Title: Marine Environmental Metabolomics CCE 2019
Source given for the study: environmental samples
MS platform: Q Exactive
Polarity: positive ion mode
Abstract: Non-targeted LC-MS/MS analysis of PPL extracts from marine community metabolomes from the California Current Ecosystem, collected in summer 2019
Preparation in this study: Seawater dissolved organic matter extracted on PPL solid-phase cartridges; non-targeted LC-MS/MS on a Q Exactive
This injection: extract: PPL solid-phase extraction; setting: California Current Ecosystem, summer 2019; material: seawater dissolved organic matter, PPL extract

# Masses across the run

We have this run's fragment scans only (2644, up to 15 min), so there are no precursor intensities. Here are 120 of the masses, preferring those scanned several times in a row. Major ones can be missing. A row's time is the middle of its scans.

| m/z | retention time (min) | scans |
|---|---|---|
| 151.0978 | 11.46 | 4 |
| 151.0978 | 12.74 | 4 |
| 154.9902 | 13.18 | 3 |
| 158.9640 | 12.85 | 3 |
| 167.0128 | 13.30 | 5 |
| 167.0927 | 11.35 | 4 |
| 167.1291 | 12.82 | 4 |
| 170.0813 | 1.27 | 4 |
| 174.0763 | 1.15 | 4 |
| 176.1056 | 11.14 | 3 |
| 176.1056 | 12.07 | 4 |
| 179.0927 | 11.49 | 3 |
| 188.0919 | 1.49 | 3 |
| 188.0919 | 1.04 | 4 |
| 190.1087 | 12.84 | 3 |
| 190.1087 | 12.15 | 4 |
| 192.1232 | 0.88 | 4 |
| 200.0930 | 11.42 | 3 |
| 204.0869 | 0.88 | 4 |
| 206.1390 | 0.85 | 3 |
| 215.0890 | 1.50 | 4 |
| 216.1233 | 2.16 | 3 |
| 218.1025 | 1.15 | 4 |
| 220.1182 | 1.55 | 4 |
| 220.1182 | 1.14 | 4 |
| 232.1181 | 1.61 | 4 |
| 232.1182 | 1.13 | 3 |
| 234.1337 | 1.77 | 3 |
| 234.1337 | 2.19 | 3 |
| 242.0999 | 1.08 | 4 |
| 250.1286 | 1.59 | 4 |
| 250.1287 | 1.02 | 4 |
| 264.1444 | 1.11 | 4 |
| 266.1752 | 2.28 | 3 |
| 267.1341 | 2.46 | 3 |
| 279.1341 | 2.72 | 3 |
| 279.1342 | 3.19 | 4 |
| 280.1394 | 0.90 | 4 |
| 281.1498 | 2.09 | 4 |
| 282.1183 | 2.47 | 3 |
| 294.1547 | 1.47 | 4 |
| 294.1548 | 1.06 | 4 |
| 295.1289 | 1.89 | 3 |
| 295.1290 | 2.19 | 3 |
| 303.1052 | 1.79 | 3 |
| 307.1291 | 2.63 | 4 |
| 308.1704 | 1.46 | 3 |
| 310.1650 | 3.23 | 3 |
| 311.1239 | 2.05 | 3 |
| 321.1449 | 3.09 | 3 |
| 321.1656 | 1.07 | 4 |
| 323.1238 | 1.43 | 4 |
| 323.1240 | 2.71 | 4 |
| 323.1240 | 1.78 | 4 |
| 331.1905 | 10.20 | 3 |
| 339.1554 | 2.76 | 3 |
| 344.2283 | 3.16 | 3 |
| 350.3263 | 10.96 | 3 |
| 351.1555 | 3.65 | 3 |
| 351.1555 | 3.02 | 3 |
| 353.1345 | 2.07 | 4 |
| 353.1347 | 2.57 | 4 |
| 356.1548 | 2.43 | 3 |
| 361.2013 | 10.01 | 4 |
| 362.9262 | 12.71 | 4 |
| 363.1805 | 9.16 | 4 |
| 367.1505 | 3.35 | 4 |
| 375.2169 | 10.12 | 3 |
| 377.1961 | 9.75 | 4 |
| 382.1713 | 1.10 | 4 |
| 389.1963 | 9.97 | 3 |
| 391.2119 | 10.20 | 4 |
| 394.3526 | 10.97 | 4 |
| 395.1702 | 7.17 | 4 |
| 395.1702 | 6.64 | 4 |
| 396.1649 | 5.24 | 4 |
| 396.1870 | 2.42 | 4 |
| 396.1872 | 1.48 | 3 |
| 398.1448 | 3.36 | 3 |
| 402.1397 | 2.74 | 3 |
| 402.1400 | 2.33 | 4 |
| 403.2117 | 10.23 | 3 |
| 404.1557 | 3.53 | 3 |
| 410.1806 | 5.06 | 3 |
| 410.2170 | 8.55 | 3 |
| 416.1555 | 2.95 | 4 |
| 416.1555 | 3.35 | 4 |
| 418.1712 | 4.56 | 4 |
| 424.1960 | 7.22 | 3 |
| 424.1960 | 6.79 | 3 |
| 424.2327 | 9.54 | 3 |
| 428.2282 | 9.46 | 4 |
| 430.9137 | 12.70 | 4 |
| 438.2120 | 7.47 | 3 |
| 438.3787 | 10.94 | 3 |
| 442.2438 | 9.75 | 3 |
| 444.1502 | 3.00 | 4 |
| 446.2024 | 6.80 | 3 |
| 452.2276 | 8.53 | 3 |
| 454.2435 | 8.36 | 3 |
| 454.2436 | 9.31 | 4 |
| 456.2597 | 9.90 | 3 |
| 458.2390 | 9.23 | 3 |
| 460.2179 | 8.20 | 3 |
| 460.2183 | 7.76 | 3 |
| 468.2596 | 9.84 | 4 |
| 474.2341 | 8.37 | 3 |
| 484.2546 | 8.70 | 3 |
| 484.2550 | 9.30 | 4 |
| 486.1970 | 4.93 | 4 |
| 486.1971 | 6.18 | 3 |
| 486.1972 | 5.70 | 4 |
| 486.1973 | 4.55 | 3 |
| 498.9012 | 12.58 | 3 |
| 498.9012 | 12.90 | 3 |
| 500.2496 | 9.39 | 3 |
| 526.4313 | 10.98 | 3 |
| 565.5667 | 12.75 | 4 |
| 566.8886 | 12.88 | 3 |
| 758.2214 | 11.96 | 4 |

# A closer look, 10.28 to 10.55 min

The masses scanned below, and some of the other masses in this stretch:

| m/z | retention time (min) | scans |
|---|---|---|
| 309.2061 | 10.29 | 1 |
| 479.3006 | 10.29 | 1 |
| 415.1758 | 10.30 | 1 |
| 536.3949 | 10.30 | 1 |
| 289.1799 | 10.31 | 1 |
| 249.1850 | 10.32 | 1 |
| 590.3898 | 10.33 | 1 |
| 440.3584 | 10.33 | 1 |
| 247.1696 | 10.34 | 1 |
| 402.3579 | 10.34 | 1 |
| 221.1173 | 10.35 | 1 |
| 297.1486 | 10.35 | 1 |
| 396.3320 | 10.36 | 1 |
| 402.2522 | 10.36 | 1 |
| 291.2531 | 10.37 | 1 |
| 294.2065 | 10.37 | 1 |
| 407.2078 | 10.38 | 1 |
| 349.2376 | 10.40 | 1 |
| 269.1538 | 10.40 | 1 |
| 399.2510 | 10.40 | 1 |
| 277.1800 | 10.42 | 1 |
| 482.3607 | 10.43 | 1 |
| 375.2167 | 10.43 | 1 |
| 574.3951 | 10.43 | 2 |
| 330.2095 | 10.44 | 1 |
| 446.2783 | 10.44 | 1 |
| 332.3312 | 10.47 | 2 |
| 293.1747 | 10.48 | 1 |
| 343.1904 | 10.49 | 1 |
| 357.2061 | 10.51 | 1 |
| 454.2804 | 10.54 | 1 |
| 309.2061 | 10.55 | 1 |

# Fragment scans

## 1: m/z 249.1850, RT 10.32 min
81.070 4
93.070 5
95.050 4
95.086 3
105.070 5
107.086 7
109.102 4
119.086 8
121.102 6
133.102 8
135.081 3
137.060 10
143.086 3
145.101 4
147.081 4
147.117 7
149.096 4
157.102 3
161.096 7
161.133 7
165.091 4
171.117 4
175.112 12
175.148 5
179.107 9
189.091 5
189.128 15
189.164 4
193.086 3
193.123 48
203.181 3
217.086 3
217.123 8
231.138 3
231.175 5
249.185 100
Composition C16H25O2+; not identified further. (p = 1.00).
Peak formulas, by exact mass:
m/z 81.070 C6H9+
m/z 93.070 C7H9+
m/z 95.050 C6H7O+
m/z 95.086 C7H11+
m/z 105.070 C8H9+
m/z 107.086 C8H11+
m/z 109.102 C8H13+
m/z 119.086 C9H11+
m/z 121.102 C9H13+
m/z 133.102 C10H13+
m/z 135.081 C9H11O+
m/z 137.060 C8H9O2+
m/z 145.101 C11H13+
m/z 147.081 C10H11O+
m/z 147.117 C11H15+
m/z 149.096 C10H13O+
m/z 161.096 C11H13O+ (loss of C5H12O)
m/z 161.133 C12H17+ (loss of C4H8O2)
m/z 165.091 C10H13O2+ (loss of C6H12)
m/z 171.117 C13H15+
m/z 175.112 C12H15O+ (loss of C4H10O)
m/z 175.148 C13H19+ (loss of C3H6O2)
m/z 179.107 C11H15O2+ (loss of C5H10)
m/z 189.128 C13H17O+ (loss of C3H8O)
m/z 189.164 C14H21+ (loss of C2H4O2)
m/z 193.123 C12H17O2+ (loss of C4H8)
m/z 203.181 C15H23+ (loss of CH2O2)
m/z 231.175 C16H23O+ (loss of H2O)
m/z 249.185 C16H25O2+ precursor

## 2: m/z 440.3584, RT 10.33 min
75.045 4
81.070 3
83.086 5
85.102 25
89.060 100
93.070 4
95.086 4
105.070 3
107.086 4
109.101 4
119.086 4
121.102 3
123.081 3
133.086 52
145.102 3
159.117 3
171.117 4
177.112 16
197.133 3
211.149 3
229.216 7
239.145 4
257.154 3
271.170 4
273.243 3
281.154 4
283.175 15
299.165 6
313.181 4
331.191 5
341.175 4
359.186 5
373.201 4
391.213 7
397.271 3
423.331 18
C22H50NO7+; most likely C22H46O7 as [M+NH4]+. No structure assigned. (p = 0.97). Class: Organooxygen compounds.
Possible structures for C22H46O7 [M+NH4]+ (probability):
44% CCCCCCCCCCOCCOCCOCCOCCOCCOCCO
5% CC(C)CCCCCCCOCCOCCOCCOCCOCCOCCO
51% not listed
Peak formulas, by exact mass:
m/z 75.045 C3H7O2+
m/z 83.086 C6H11+
m/z 85.102 C6H13+
m/z 89.060 C4H9O2+
m/z 109.101 C8H13+
m/z 133.086 C6H13O3+
m/z 177.112 C8H17O4+
m/z 229.216 C14H29O2+
m/z 283.175 C12H27O7+
m/z 423.331 C22H47O7+ (loss of NH3)

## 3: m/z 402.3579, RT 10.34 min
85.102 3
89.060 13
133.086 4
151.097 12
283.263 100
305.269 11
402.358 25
Ion formula probably C23H48NO4+. (p = 0.74).
Peak formulas, by exact mass:
m/z 151.097 C6H15O4+
m/z 283.263 C18H35O2+
m/z 305.269 C17H37O4+ (loss of C6H11N)
m/z 402.358 C23H48NO4+ precursor

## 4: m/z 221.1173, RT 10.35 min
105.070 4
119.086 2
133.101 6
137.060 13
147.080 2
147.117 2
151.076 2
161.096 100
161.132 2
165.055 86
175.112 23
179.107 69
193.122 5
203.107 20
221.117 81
Composition C13H17O3+; not identified further. (p = 1.00).
Peak formulas, by exact mass:
m/z 105.070 C8H9+
m/z 133.101 C10H13+ (loss of C3H4O3)
m/z 137.060 C8H9O2+ (loss of C5H8O)
m/z 161.096 C11H13O+ (loss of C2H4O2)
m/z 165.055 C9H9O3+ (loss of C4H8)
m/z 175.112 C12H15O+ (loss of CH2O2)
m/z 179.107 C11H15O2+ (loss of C2H2O)
m/z 193.122 C12H17O2+ (loss of CO)
m/z 203.107 C13H15O2+ (loss of H2O)
m/z 221.117 C13H17O3+ precursor

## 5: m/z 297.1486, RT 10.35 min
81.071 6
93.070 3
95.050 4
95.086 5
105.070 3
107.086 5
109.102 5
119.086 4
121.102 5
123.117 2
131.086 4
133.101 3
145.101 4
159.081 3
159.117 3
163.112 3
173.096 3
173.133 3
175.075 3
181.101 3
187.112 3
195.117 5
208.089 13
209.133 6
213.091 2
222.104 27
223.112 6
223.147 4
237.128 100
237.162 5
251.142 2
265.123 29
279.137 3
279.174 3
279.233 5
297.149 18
Composition C19H21O3+; not identified further. (p = 1.00).
Peak formulas, by exact mass:
m/z 81.071 C6H9+
m/z 95.086 C7H11+
m/z 107.086 C8H11+
m/z 109.102 C8H13+
m/z 121.102 C9H13+
m/z 145.101 C11H13+
m/z 195.117 C15H15+
m/z 208.089 C15H12O+•
m/z 209.133 C16H17+ (loss of C3H4O3)
m/z 222.104 C16H14O+•
m/z 223.112 C16H15O+ (loss of C3H6O2)
m/z 237.128 C17H17O+ (loss of C2H4O2)
m/z 265.123 C18H17O2+ (loss of CH4O)
m/z 297.149 C19H21O3+ precursor

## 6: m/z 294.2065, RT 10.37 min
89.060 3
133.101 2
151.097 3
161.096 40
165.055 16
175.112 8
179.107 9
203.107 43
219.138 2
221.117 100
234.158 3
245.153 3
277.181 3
Composition C17H28NO3+; not identified further. (p = 1.00).
Peak formulas, by exact mass:
m/z 161.096 C11H13O+
m/z 165.055 C9H9O3+
m/z 175.112 C12H15O+
m/z 179.107 C11H15O2+
m/z 221.117 C13H17O3+ (loss of C4H11N)

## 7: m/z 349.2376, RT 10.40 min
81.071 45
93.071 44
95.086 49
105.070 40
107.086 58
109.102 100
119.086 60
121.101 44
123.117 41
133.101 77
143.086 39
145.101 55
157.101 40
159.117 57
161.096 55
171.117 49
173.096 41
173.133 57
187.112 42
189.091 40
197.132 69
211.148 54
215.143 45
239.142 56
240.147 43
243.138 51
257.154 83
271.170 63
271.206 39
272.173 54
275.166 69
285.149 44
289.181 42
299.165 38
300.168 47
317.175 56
C21H33O4+; most likely C21H32O4 as [M+H]+. No structure assigned. (p = 0.95).
Peak formulas, by exact mass:
m/z 81.071 C6H9+
m/z 93.071 C7H9+
m/z 95.086 C7H11+
m/z 105.070 C8H9+
m/z 107.086 C8H11+
m/z 109.102 C8H13+
m/z 119.086 C9H11+
m/z 121.101 C9H13+
m/z 123.117 C9H15+
m/z 133.101 C10H13+
m/z 143.086 C11H11+
m/z 145.101 C11H13+
m/z 157.101 C12H13+
m/z 159.117 C12H15+
m/z 161.096 C11H13O+
m/z 171.117 C13H15+
m/z 173.096 C12H13O+
m/z 173.133 C13H17+
m/z 187.112 C13H15O+
m/z 189.091 C12H13O2+
m/z 215.143 C15H19O+
m/z 271.170 C18H23O2+
m/z 271.206 C19H27O+ (loss of C2H6O3)
m/z 275.166 C17H23O3+ (loss of C4H10O)
m/z 289.181 C18H25O3+ (loss of C3H8O)

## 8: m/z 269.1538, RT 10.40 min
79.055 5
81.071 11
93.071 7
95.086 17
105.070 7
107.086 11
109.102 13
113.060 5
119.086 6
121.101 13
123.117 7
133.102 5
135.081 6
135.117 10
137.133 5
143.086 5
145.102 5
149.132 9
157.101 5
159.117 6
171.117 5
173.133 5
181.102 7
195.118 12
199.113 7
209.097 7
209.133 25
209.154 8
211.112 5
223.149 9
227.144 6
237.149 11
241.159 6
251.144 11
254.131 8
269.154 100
Composition C18H21O2+; not identified further. (p = 0.99).
Peak formulas, by exact mass:
m/z 79.055 C6H7+
m/z 81.071 C6H9+
m/z 93.071 C7H9+
m/z 95.086 C7H11+
m/z 105.070 C8H9+
m/z 107.086 C8H11+
m/z 109.102 C8H13+
m/z 113.060 C6H9O2+
m/z 119.086 C9H11+
m/z 121.101 C9H13+
m/z 123.117 C9H15+
m/z 133.102 C10H13+
m/z 135.081 C9H11O+
m/z 135.117 C10H15+
m/z 137.133 C10H17+
m/z 143.086 C11H11+
m/z 145.102 C11H13+
m/z 157.101 C12H13+
m/z 159.117 C12H15+
m/z 171.117 C13H15+ (loss of C5H6O2)
m/z 173.133 C13H17+ (loss of C5H4O2)
m/z 181.102 C14H13+ (loss of C4H8O2)
m/z 195.118 C15H15+ (loss of C3H6O2)
m/z 199.113 C14H15O+ (loss of C4H6O)
m/z 209.097 C15H13O+ (loss of C3H8O)
m/z 209.133 C16H17+ (loss of C2H4O2)
m/z 211.112 C15H15O+ (loss of C3H6O)
m/z 223.149 C17H19+ (loss of CH2O2)
m/z 227.144 C16H19O+ (loss of C2H2O)
m/z 241.159 C17H21O+ (loss of CO)
m/z 251.144 C18H19O+ (loss of H2O)
m/z 254.131 C17H18O2+•
m/z 269.154 C18H21O2+ precursor

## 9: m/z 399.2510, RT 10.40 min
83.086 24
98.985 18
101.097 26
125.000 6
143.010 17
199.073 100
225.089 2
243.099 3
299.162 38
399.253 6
[M+H]+, C18H39O7P, CCCCOCCOP(=O)(OCCOCCCC)OCCOCCCC, Tri(butoxyethyl)phosphate [level 2].
Peak formulas, by exact mass:
m/z 83.086 C6H11+
m/z 98.985 H4O4P+
m/z 101.097 C6H13O+ (piece *CCOCCCC)
m/z 125.000 C2H6O4P+
m/z 143.010 C2H8O5P+
m/z 199.073 C6H16O5P+
m/z 225.089 C8H18O5P+
m/z 243.099 C8H20O6P+
m/z 299.162 C12H28O6P+ (piece *OP(=O)(OCCOCCCC)OCCOCCCC)
m/z 399.253 C18H40O7P+ precursor

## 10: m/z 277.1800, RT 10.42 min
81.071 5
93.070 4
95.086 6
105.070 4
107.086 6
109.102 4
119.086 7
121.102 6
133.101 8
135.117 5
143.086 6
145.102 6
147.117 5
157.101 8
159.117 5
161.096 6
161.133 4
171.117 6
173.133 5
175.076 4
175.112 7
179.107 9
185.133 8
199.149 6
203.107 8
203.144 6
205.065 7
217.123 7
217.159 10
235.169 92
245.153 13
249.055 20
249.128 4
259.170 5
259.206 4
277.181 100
Composition C17H25O3+; not identified further. (p = 1.00).
Peak formulas, by exact mass:
m/z 81.071 C6H9+
m/z 93.070 C7H9+
m/z 95.086 C7H11+
m/z 105.070 C8H9+
m/z 107.086 C8H11+
m/z 109.102 C8H13+
m/z 119.086 C9H11+
m/z 121.102 C9H13+
m/z 133.101 C10H13+
m/z 135.117 C10H15+
m/z 143.086 C11H11+
m/z 145.102 C11H13+
m/z 147.117 C11H15+
m/z 157.101 C12H13+
m/z 159.117 C12H15+
m/z 161.096 C11H13O+
m/z 161.133 C12H17+
m/z 171.117 C13H15+
m/z 173.133 C13H17+
m/z 175.076 C11H11O2+
m/z 175.112 C12H15O+
m/z 179.107 C11H15O2+ (loss of C6H10O)
m/z 185.133 C14H17+ (loss of C3H8O3)
m/z 199.149 C15H19+ (loss of C2H6O3)
m/z 203.107 C13H15O2+ (loss of C4H10O)
m/z 203.144 C14H19O+ (loss of C3H6O2)
m/z 217.123 C14H17O2+ (loss of C3H8O)
m/z 217.159 C15H21O+ (loss of C2H4O2)
m/z 235.169 C15H23O2+ (loss of C2H2O)
m/z 259.170 C17H23O2+ (loss of H2O)
m/z 277.181 C17H25O3+ precursor

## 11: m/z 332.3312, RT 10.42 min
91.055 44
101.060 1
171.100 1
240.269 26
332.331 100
Composition C23H42N+; not identified further. (p = 1.00). Class: Benzene and substituted derivatives.
Peak formulas, by exact mass:
m/z 91.055 C7H7+
m/z 240.269 C16H34N+ (loss of C7H8)
m/z 332.331 C23H42N+ precursor

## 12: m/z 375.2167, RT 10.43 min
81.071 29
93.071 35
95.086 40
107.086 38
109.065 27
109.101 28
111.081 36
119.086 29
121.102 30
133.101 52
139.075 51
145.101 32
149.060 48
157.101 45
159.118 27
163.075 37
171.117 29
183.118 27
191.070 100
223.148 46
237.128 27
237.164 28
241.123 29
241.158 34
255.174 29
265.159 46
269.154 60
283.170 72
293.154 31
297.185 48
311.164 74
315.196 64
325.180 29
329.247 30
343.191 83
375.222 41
Composition C22H31O5+; not identified further. (p = 0.99).
Peak formulas, by exact mass:
m/z 81.071 C6H9+
m/z 93.071 C7H9+
m/z 95.086 C7H11+
m/z 107.086 C8H11+
m/z 109.065 C7H9O+
m/z 109.101 C8H13+
m/z 111.081 C7H11O+
m/z 119.086 C9H11+
m/z 121.102 C9H13+
m/z 133.101 C10H13+
m/z 139.075 C8H11O2+
m/z 145.101 C11H13+
m/z 149.060 C9H9O2+
m/z 157.101 C12H13+
m/z 159.118 C12H15+
m/z 163.075 C10H11O2+
m/z 171.117 C13H15+
m/z 183.118 C14H15+
m/z 191.070 C11H11O3+
m/z 237.164 C18H21+
m/z 241.123 C16H17O2+
m/z 255.174 C18H23O+
m/z 265.159 C19H21O+
m/z 269.154 C18H21O2+
m/z 283.170 C19H23O2+ (loss of C3H8O3)
m/z 293.154 C20H21O2+
m/z 297.185 C20H25O2+ (loss of C2H6O3)
m/z 311.164 C20H23O3+
m/z 315.196 C20H27O3+ (loss of C2H4O2)
m/z 325.180 C21H25O3+
m/z 343.191 C21H27O4+ (loss of CH4O)
m/z 375.222 C22H31O5+ precursor

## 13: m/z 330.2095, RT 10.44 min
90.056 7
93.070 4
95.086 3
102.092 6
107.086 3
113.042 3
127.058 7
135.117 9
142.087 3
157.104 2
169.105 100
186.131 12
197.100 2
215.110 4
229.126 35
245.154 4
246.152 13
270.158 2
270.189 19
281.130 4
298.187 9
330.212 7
C17H32NO3S+; most likely C17H31NO3S as [M+H]+. No structure assigned. (p = 0.90). Class: Carboxylic acids and derivatives.
Peak formulas, by exact mass:
m/z 90.056 C3H8NO2+
m/z 102.092 C5H12NO+
m/z 127.058 C7H11S+
m/z 135.117 C10H15+
m/z 169.105 C10H17S+
m/z 186.131 C10H20NS+
m/z 215.110 C11H19O2S+
m/z 229.126 C12H21O2S+
m/z 246.152 C12H24NO2S+ (loss of C5H8O)
m/z 270.189 C15H28NOS+ (loss of C2H4O2)
m/z 330.212 C17H32NO3S+ precursor

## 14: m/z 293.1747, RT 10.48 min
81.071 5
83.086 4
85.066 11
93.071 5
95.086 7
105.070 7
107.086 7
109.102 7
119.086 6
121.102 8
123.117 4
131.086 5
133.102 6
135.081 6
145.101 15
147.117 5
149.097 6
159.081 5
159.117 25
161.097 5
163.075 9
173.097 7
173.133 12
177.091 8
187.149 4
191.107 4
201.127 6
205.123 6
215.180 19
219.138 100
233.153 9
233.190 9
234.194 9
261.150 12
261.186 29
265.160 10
Composition C17H25O4+; not identified further. (p = 1.00).
Peak formulas, by exact mass:
m/z 81.071 C6H9+
m/z 83.086 C6H11+
m/z 85.066 C5H9O+
m/z 93.071 C7H9+
m/z 95.086 C7H11+
m/z 105.070 C8H9+
m/z 107.086 C8H11+
m/z 109.102 C8H13+
m/z 119.086 C9H11+
m/z 121.102 C9H13+
m/z 123.117 C9H15+
m/z 131.086 C10H11+
m/z 133.102 C10H13+
m/z 135.081 C9H11O+
m/z 145.101 C11H13+
m/z 147.117 C11H15+
m/z 149.097 C10H13O+
m/z 159.081 C11H11O+
m/z 159.117 C12H15+
m/z 161.097 C11H13O+
m/z 163.075 C10H11O2+
m/z 173.097 C12H13O+
m/z 173.133 C13H17+
m/z 177.091 C11H13O2+
m/z 187.149 C14H19+
m/z 191.107 C12H15O2+
m/z 201.127 C14H17O+ (loss of C3H8O3)
m/z 205.123 C13H17O2+ (loss of C4H8O2)
m/z 215.180 C16H23+ (loss of CH2O4)
m/z 219.138 C14H19O2+ (loss of C3H6O2)
m/z 261.150 C16H21O3+ (loss of CH4O)

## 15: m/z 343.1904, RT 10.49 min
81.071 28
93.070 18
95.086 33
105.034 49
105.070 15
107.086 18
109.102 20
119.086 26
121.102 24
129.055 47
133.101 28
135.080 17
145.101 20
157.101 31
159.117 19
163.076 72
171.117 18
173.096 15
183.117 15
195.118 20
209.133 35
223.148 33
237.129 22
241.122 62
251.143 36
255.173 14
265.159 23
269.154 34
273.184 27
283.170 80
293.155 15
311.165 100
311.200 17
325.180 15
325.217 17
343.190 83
Composition C21H27O4+; not identified further. (p = 0.99).
Peak formulas, by exact mass:
m/z 81.071 C6H9+
m/z 93.070 C7H9+
m/z 95.086 C7H11+
m/z 105.034 C7H5O+
m/z 105.070 C8H9+
m/z 107.086 C8H11+
m/z 109.102 C8H13+
m/z 119.086 C9H11+
m/z 121.102 C9H13+
m/z 129.055 C6H9O3+
m/z 133.101 C10H13+
m/z 135.080 C9H11O+
m/z 145.101 C11H13+
m/z 157.101 C12H13+
m/z 159.117 C12H15+
m/z 163.076 C10H11O2+
m/z 171.117 C13H15+
m/z 173.096 C12H13O+
m/z 183.117 C14H15+
m/z 195.118 C15H15+
m/z 209.133 C16H17+
m/z 223.148 C17H19+
m/z 237.129 C17H17O+
m/z 241.122 C16H17O2+
m/z 251.143 C18H19O+ (loss of C3H8O3)
m/z 265.159 C19H21O+ (loss of C2H6O3)
m/z 269.154 C18H21O2+ (loss of C3H6O2)
m/z 283.170 C19H23O2+ (loss of C2H4O2)
m/z 293.155 C20H21O2+
m/z 311.165 C20H23O3+ (loss of CH4O)
m/z 325.180 C21H25O3+ (loss of H2O)
m/z 343.190 C21H27O4+ precursor

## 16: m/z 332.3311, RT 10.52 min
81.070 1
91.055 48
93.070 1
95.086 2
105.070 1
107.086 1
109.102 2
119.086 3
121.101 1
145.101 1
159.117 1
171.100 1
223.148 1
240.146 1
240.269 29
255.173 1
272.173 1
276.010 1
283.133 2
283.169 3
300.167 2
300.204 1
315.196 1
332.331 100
Benzyl-dimethyl-tetradecylammonium, CCCCCCCCCCCCCC[N+](C)(C)Cc1ccccc1 or a close isomer (C23H42N, [M]+). (p = 0.92). Class: Benzene and substituted derivatives.
Peak formulas, by exact mass:
m/z 91.055 C7H7+
m/z 119.086 C9H11+
m/z 240.269 C16H34N+ (loss of C7H8)
m/z 332.331 C23H42N+ precursor

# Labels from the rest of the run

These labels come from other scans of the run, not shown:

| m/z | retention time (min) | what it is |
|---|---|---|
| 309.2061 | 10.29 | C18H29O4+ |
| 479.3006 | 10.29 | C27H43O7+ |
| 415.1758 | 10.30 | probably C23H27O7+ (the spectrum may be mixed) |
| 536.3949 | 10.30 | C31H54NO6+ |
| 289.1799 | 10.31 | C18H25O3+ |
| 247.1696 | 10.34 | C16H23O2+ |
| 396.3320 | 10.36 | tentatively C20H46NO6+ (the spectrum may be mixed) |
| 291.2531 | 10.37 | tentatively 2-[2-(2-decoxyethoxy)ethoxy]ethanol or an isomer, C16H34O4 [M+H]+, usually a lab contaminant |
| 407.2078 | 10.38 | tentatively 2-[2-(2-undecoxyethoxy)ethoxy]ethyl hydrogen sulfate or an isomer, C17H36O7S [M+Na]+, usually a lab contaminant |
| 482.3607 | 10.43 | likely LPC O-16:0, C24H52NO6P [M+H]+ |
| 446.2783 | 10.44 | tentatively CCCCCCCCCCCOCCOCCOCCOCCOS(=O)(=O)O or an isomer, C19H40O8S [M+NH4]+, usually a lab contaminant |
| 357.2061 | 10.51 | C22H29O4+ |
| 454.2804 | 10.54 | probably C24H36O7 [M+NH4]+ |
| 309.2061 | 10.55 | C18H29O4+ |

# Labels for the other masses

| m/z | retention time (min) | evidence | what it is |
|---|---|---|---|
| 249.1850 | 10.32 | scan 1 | C16H25O2+ |
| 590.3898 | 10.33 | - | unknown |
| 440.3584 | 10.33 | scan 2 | probably C22H46O7 [M+NH4]+ |
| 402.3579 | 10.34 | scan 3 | tentatively C23H48NO4+ |
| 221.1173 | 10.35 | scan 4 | C13H17O3+ |
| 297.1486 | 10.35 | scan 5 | C19H21O3+ |
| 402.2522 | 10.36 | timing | probably [M+NH4]+ of the molecule that gives 407.2078 (C17H36O7S), usually a lab contaminant |
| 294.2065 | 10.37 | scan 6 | C17H28NO3+ |
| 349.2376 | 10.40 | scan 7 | probably C21H32O4 [M+H]+ |
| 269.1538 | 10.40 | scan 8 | C18H21O2+ |
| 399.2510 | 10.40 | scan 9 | putatively Tri(butoxyethyl)phosphate, C18H39O7P [M+H]+, usually a lab contaminant |
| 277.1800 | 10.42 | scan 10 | C17H25O3+ |
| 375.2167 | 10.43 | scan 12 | C22H31O5+ |
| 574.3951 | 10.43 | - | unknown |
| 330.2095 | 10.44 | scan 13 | probably C17H31NO3S [M+H]+ |
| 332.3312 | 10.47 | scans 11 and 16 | Benzyl-dimethyl-tetradecylammonium or an isomer, C23H42N [M]+, usually a lab contaminant |
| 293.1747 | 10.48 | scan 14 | C17H25O4+ |
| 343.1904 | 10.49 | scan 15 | C21H27O4+ |

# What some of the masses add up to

- At 10.38 min, 2 masses probably come from one molecule, tentatively 2-[2-(2-undecoxyethoxy)ethoxy]ethyl hydrogen sulfate or an isomer (C17H36O7S), usually a lab contaminant: 407.2078 [M+Na]+ and 402.2522 [M+NH4]+.